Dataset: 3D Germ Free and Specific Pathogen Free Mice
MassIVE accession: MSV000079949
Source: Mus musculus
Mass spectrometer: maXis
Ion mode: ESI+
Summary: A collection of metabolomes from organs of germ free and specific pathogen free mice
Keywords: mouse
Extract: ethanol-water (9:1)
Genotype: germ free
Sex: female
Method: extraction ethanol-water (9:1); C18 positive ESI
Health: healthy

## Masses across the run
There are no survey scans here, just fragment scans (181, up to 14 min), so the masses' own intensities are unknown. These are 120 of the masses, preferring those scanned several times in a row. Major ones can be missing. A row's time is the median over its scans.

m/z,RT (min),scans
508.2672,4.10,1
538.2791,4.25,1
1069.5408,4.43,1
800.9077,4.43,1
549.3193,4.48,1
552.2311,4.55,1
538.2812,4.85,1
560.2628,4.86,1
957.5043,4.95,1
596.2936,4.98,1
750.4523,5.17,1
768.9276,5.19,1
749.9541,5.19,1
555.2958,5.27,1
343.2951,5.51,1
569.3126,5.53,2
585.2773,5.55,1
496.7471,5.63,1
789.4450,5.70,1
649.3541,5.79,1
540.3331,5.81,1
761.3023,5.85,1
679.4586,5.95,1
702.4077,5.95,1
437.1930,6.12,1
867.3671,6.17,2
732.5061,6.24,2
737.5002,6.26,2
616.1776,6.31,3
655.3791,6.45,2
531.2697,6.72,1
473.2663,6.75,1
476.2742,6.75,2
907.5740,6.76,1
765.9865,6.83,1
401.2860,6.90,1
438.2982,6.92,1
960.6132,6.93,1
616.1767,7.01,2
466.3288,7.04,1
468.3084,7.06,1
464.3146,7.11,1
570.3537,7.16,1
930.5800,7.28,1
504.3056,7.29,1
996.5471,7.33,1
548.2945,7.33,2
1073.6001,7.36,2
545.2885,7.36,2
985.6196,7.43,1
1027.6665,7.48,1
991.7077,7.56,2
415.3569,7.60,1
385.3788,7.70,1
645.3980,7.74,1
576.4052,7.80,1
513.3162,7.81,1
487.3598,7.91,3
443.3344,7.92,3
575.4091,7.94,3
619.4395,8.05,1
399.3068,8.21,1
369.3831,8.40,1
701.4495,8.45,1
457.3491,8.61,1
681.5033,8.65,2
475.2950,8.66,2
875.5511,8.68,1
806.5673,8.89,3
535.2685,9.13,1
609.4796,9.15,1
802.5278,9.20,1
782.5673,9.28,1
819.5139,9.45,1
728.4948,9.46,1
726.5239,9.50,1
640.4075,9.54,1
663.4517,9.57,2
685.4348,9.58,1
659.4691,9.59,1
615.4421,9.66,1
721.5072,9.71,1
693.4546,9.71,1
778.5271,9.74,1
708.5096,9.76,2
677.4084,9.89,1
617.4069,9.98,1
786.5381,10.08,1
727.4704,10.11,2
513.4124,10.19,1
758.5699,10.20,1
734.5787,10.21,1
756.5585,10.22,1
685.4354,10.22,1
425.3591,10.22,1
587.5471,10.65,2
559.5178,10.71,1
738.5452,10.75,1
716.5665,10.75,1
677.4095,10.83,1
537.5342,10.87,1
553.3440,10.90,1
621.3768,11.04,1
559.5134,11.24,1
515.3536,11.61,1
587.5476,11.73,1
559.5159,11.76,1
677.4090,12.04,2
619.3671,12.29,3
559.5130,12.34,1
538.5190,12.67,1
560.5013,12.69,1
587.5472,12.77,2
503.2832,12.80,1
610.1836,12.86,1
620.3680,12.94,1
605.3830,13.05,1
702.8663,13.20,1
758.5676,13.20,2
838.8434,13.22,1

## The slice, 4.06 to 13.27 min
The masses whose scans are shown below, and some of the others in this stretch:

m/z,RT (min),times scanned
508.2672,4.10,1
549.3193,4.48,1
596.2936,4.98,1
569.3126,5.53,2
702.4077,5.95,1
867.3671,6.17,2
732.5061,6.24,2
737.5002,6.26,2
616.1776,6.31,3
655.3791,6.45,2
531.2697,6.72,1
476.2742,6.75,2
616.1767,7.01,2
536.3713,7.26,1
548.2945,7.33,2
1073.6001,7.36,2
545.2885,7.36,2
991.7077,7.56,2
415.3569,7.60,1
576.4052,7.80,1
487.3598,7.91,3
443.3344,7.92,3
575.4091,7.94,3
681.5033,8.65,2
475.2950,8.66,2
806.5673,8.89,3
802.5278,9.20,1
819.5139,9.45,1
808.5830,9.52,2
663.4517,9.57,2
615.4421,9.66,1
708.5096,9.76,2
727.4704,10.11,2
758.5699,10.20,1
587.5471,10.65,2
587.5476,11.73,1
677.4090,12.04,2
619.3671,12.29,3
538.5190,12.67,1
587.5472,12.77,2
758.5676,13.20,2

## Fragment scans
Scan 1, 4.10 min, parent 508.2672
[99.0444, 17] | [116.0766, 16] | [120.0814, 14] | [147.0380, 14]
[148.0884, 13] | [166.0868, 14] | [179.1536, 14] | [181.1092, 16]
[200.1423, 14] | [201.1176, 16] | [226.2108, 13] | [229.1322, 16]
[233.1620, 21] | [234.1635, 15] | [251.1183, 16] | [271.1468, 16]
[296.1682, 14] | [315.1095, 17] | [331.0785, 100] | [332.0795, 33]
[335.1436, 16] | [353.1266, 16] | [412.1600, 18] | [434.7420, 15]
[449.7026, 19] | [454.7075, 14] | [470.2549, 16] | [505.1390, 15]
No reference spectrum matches. No confident formula. Fragments with one fitting formula: 120.0814 C8H10N+, 99.0444 C5H7O2+.

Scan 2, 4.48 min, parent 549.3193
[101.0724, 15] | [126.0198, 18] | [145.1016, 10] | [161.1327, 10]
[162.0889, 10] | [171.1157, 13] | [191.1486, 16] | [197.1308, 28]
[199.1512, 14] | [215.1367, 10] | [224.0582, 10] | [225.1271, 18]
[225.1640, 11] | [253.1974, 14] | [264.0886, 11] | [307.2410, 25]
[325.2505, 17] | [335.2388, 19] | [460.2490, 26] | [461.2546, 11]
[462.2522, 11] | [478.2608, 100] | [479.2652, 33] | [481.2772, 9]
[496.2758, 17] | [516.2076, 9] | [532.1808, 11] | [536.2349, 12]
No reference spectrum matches. No confident formula. Fragments with one fitting formula: 161.1327 C12H17+, 145.1016 C11H13+.

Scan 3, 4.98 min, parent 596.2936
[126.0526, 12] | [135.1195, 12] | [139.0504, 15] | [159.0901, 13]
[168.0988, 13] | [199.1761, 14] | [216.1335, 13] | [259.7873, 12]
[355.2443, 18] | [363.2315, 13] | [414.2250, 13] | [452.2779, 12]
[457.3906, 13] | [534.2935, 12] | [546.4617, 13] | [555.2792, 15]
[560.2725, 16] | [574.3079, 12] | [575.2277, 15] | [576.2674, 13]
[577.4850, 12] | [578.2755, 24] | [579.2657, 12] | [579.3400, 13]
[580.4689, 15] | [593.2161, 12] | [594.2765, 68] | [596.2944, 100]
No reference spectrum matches. No confident formula. Mass differences fit NH3 to 579.2657, 2 H2O to 560.2725.

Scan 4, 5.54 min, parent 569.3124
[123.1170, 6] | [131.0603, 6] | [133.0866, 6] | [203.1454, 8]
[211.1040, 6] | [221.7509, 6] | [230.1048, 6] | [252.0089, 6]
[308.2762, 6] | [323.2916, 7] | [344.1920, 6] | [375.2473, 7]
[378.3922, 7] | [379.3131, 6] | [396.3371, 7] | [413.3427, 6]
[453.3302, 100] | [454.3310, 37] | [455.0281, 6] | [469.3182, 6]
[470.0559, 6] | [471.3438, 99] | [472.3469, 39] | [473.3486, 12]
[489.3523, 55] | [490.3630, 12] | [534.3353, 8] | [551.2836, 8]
Ion C28H50NaO8S+, likely [M+Na]+ of C28H50O8S; structure open. Estimated probability 0.91. Likely class: Steroids and steroid derivatives.
Peak assignments: 123.1170 = C9H15+; 203.1454 = C11H23OS+; 323.2916 = C19H40NaO2+; 413.3427 = C25H49O2S+ (loss of C3HNaO6); 471.3438 = C28H48NaO4+ (loss of H2O4S); 489.3523 = C28H50NaO5+ (loss of SO3)

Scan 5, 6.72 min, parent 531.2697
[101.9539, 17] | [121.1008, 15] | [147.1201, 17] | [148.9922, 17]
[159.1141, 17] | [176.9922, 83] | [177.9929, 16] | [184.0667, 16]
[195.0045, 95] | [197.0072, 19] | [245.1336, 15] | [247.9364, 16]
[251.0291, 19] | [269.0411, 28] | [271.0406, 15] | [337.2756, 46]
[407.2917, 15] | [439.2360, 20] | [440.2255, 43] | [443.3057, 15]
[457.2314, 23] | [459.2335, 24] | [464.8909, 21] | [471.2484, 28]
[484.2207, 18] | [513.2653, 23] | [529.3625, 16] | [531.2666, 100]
Ion formula probably C24H45NaO9P+. Estimated probability 0.60.
Peak assignments: 121.1008 = C9H13+; 176.9922 = C3H7NaO5P+; 245.1336 = C19H17+; 251.0291 = C6H13NaO7P+; 337.2756 = C21H37O3+ (loss of C3H8NaO6P); 407.2917 = C21H44O5P+ (loss of C3HNaO4); 457.2314 = C21H39NaO7P+ (loss of C3H6O2); 471.2484 = C22H41NaO7P+ (loss of C2H4O2); 531.2666 = C24H45NaO9P+ (precursor)

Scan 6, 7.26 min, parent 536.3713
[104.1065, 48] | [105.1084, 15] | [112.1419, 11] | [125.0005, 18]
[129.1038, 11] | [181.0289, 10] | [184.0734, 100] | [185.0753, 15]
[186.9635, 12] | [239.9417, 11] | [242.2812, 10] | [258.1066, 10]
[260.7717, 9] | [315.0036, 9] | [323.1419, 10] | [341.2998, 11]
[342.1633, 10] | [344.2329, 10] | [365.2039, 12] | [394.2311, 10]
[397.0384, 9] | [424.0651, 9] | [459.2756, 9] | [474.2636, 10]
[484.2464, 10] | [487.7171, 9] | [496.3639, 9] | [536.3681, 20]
Fragments are those of a lysophosphatidylcholine. Mass fits LPC 19:1, C27H54NO7P, as [M+H]+.
Peak assignments: 104.1065 = C5H14NO+; 125.0005 = C2H6O4P+; 184.0734 = C5H15NO4P+; 344.2329 = C18H35NO3P+ (loss of C9H20O4); 536.3681 = C27H55NO7P+ (precursor)

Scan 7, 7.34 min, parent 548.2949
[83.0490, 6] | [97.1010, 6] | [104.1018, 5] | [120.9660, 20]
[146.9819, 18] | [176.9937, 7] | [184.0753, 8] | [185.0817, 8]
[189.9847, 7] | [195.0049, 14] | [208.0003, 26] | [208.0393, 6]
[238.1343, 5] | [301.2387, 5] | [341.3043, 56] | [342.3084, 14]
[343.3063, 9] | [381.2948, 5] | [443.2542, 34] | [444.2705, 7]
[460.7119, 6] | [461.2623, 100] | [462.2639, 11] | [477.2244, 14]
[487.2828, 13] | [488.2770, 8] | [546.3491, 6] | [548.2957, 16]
The ion is C24H48NNaO9P+. Estimated probability 1.00. Likely class: Glycerophospholipids.
Peak assignments: 83.0490 = C5H7O+; 97.1010 = C7H13+; 146.9819 = C2H5NaO4P+; 184.0753 = C12H10NO+; 185.0817 = C9H13O4+; 301.2387 = C17H33O4+; 341.3043 = C21H41O3+; 461.2623 = C21H43NaO7P+ (loss of C3H5NO2); 477.2244 = C20H39NaO9P+ (loss of C4H9N); 548.2957 = C24H48NNaO9P+ (precursor)

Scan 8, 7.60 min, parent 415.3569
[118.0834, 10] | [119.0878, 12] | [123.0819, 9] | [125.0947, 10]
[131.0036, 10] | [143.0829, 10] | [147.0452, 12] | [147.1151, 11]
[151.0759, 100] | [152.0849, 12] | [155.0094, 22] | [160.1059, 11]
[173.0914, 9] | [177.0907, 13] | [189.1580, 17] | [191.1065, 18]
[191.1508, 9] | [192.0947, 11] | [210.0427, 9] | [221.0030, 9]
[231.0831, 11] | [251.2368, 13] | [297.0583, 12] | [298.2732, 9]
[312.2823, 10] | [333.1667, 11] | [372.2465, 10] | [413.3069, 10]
Ion formula probably C28H47O2+.

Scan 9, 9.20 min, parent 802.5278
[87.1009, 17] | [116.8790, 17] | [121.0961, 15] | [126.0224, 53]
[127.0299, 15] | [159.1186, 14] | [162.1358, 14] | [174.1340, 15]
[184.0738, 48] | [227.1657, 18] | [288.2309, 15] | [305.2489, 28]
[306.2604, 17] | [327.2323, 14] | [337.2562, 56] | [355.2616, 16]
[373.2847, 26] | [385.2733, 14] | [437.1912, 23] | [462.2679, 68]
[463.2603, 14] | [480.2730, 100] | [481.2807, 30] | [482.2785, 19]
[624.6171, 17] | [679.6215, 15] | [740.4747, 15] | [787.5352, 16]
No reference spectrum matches. No confident formula. Fragments with one fitting formula: 174.1340 C6H16N5O+.

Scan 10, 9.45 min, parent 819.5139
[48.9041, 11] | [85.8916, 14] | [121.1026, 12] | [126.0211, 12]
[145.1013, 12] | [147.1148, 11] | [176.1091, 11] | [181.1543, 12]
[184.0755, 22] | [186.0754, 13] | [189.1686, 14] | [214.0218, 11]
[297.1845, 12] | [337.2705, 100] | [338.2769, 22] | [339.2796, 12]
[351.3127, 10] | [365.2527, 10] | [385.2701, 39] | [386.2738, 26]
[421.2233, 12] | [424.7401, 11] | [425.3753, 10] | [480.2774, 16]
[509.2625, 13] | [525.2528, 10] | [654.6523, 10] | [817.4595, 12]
Ion formula probably C44H77NaO10P+. Estimated probability 0.82. Likely class: Glycerophospholipids.
Peak assignments: 145.1013 = C11H13+; 297.1845 = C20H25O2+; 337.2705 = C19H38NaO3+; 365.2527 = C18H37O7+; 421.2233 = C23H33O7+; 509.2625 = C25H43NaO7P+

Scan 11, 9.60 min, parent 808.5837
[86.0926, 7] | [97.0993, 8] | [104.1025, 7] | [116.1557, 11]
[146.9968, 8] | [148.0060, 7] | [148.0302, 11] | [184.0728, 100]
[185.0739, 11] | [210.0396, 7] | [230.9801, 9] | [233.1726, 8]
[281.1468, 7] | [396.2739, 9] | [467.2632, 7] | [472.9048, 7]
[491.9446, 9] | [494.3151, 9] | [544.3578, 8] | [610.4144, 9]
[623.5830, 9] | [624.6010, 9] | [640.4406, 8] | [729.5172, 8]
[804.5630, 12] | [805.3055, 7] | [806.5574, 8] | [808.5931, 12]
PC 38:5, C46H82NO8P, [M+H]+; phosphatidylcholine by its class-specific fragments. Only the total of carbons and double bonds is known.
Peak assignments: 184.0728 = C5H15NO4P+; 210.0396 = C9H8NO5+; 396.2739 = C22H38NO5+; 808.5931 = C46H83NO8P+ (precursor)

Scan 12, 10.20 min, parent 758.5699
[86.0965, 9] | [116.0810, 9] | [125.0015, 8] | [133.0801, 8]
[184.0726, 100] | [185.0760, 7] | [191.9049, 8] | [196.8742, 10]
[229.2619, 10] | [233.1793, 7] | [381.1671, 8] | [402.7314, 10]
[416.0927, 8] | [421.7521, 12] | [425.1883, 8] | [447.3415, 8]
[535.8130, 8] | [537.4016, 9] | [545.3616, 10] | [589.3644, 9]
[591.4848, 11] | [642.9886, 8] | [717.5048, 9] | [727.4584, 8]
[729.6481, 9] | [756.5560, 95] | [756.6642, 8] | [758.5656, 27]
[M+H]+ of PC 34:2, C42H80NO8P (rule-based lipid annotation).
Peak assignments: 86.0965 = C5H12N+; 184.0726 = C5H15NO4P+; 381.1671 = C16H30O8P+; 545.3616 = C29H54O7P+; 758.5656 = C42H81NO8P+ (precursor)

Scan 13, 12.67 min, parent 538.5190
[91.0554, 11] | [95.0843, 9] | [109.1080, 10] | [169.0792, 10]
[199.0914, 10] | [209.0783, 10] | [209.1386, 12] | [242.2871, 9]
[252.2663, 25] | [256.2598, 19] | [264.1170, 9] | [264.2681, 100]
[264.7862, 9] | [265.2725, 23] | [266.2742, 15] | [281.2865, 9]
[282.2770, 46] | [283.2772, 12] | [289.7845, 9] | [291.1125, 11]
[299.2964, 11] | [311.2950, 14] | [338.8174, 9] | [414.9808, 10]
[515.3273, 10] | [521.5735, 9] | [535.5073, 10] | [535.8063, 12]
[M+H]+ of Cer 18:1;O2/16:0, C34H67NO3 (rule-based lipid annotation). Double-bond positions are not determined.
Peak assignments: 264.2681 = C18H34N+; 311.2950 = C20H39O2+

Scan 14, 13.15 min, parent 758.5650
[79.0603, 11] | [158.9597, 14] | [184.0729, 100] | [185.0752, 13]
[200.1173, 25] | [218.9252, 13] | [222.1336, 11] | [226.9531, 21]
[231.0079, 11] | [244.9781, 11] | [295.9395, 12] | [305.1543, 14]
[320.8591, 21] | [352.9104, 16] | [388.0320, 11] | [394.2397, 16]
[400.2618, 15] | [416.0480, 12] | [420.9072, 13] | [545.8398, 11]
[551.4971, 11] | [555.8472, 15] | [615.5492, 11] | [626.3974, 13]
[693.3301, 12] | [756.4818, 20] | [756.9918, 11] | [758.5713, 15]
PC 34:2, C42H80NO8P, [M+H]+; phosphatidylcholine by its class-specific fragments. Sum composition; the individual chains are not resolved.
Peak assignments: 184.0729 = C5H15NO4P+; 222.1336 = C9H20NO5+; 305.1543 = C21H21O2+; 394.2397 = C25H32NO3+; 615.5492 = C37H76O4P+ (loss of C5H5NO4); 758.5713 = C42H81NO8P+ (precursor)

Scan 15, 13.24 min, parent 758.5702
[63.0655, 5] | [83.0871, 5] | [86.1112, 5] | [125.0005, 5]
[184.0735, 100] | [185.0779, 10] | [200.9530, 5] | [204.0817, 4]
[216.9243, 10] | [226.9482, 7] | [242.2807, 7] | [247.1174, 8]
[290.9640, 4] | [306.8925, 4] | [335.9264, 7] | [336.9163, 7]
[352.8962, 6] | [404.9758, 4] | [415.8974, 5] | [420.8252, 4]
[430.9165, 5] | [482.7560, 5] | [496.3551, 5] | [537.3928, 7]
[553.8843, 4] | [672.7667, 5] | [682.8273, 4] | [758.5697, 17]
Level 3: PC 34:2 | C42H80NO8P | [M+H]+.
Peak assignments: 125.0005 = C2H6O4P+; 184.0735 = C5H15NO4P+; 204.0817 = C15H10N+; 496.3551 = C28H51NO4P+; 537.3928 = C28H58O7P+; 758.5697 = C42H81NO8P+ (precursor)

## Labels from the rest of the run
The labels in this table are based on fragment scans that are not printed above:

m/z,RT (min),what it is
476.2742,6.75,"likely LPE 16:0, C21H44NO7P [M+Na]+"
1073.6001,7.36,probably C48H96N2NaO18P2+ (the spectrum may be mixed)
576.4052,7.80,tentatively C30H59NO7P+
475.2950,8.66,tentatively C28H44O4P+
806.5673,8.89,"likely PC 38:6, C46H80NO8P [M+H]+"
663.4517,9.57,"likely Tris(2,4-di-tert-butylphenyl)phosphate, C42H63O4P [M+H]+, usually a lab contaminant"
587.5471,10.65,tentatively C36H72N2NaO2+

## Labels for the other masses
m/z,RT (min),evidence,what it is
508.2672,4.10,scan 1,no label
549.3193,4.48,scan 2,no label
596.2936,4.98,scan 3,no label
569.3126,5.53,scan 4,probably C28H50O8S [M+Na]+
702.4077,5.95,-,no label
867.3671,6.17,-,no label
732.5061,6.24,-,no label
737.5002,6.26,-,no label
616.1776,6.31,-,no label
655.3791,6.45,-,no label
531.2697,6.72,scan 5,tentatively C24H45NaO9P+
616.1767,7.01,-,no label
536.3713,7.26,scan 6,"LPC 19:1, C27H54NO7P [M+H]+"
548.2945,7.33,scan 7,C24H48NNaO9P+
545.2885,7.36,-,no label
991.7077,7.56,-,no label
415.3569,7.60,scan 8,tentatively C28H47O2+
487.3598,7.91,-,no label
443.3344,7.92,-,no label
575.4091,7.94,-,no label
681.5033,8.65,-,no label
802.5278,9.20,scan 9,no label
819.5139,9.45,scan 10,tentatively C44H77NaO10P+
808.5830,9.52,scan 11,"PC 38:5, C46H82NO8P [M+H]+"
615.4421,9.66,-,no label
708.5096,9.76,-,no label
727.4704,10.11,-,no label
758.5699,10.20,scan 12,"PC 34:2, C42H80NO8P [M+H]+"
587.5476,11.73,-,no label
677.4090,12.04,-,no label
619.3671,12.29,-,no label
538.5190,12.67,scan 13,"Cer 18:1;O2/16:0, C34H67NO3 [M+H]+"
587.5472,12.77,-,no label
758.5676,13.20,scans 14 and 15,"PC 34:2, C42H80NO8P [M+H]+"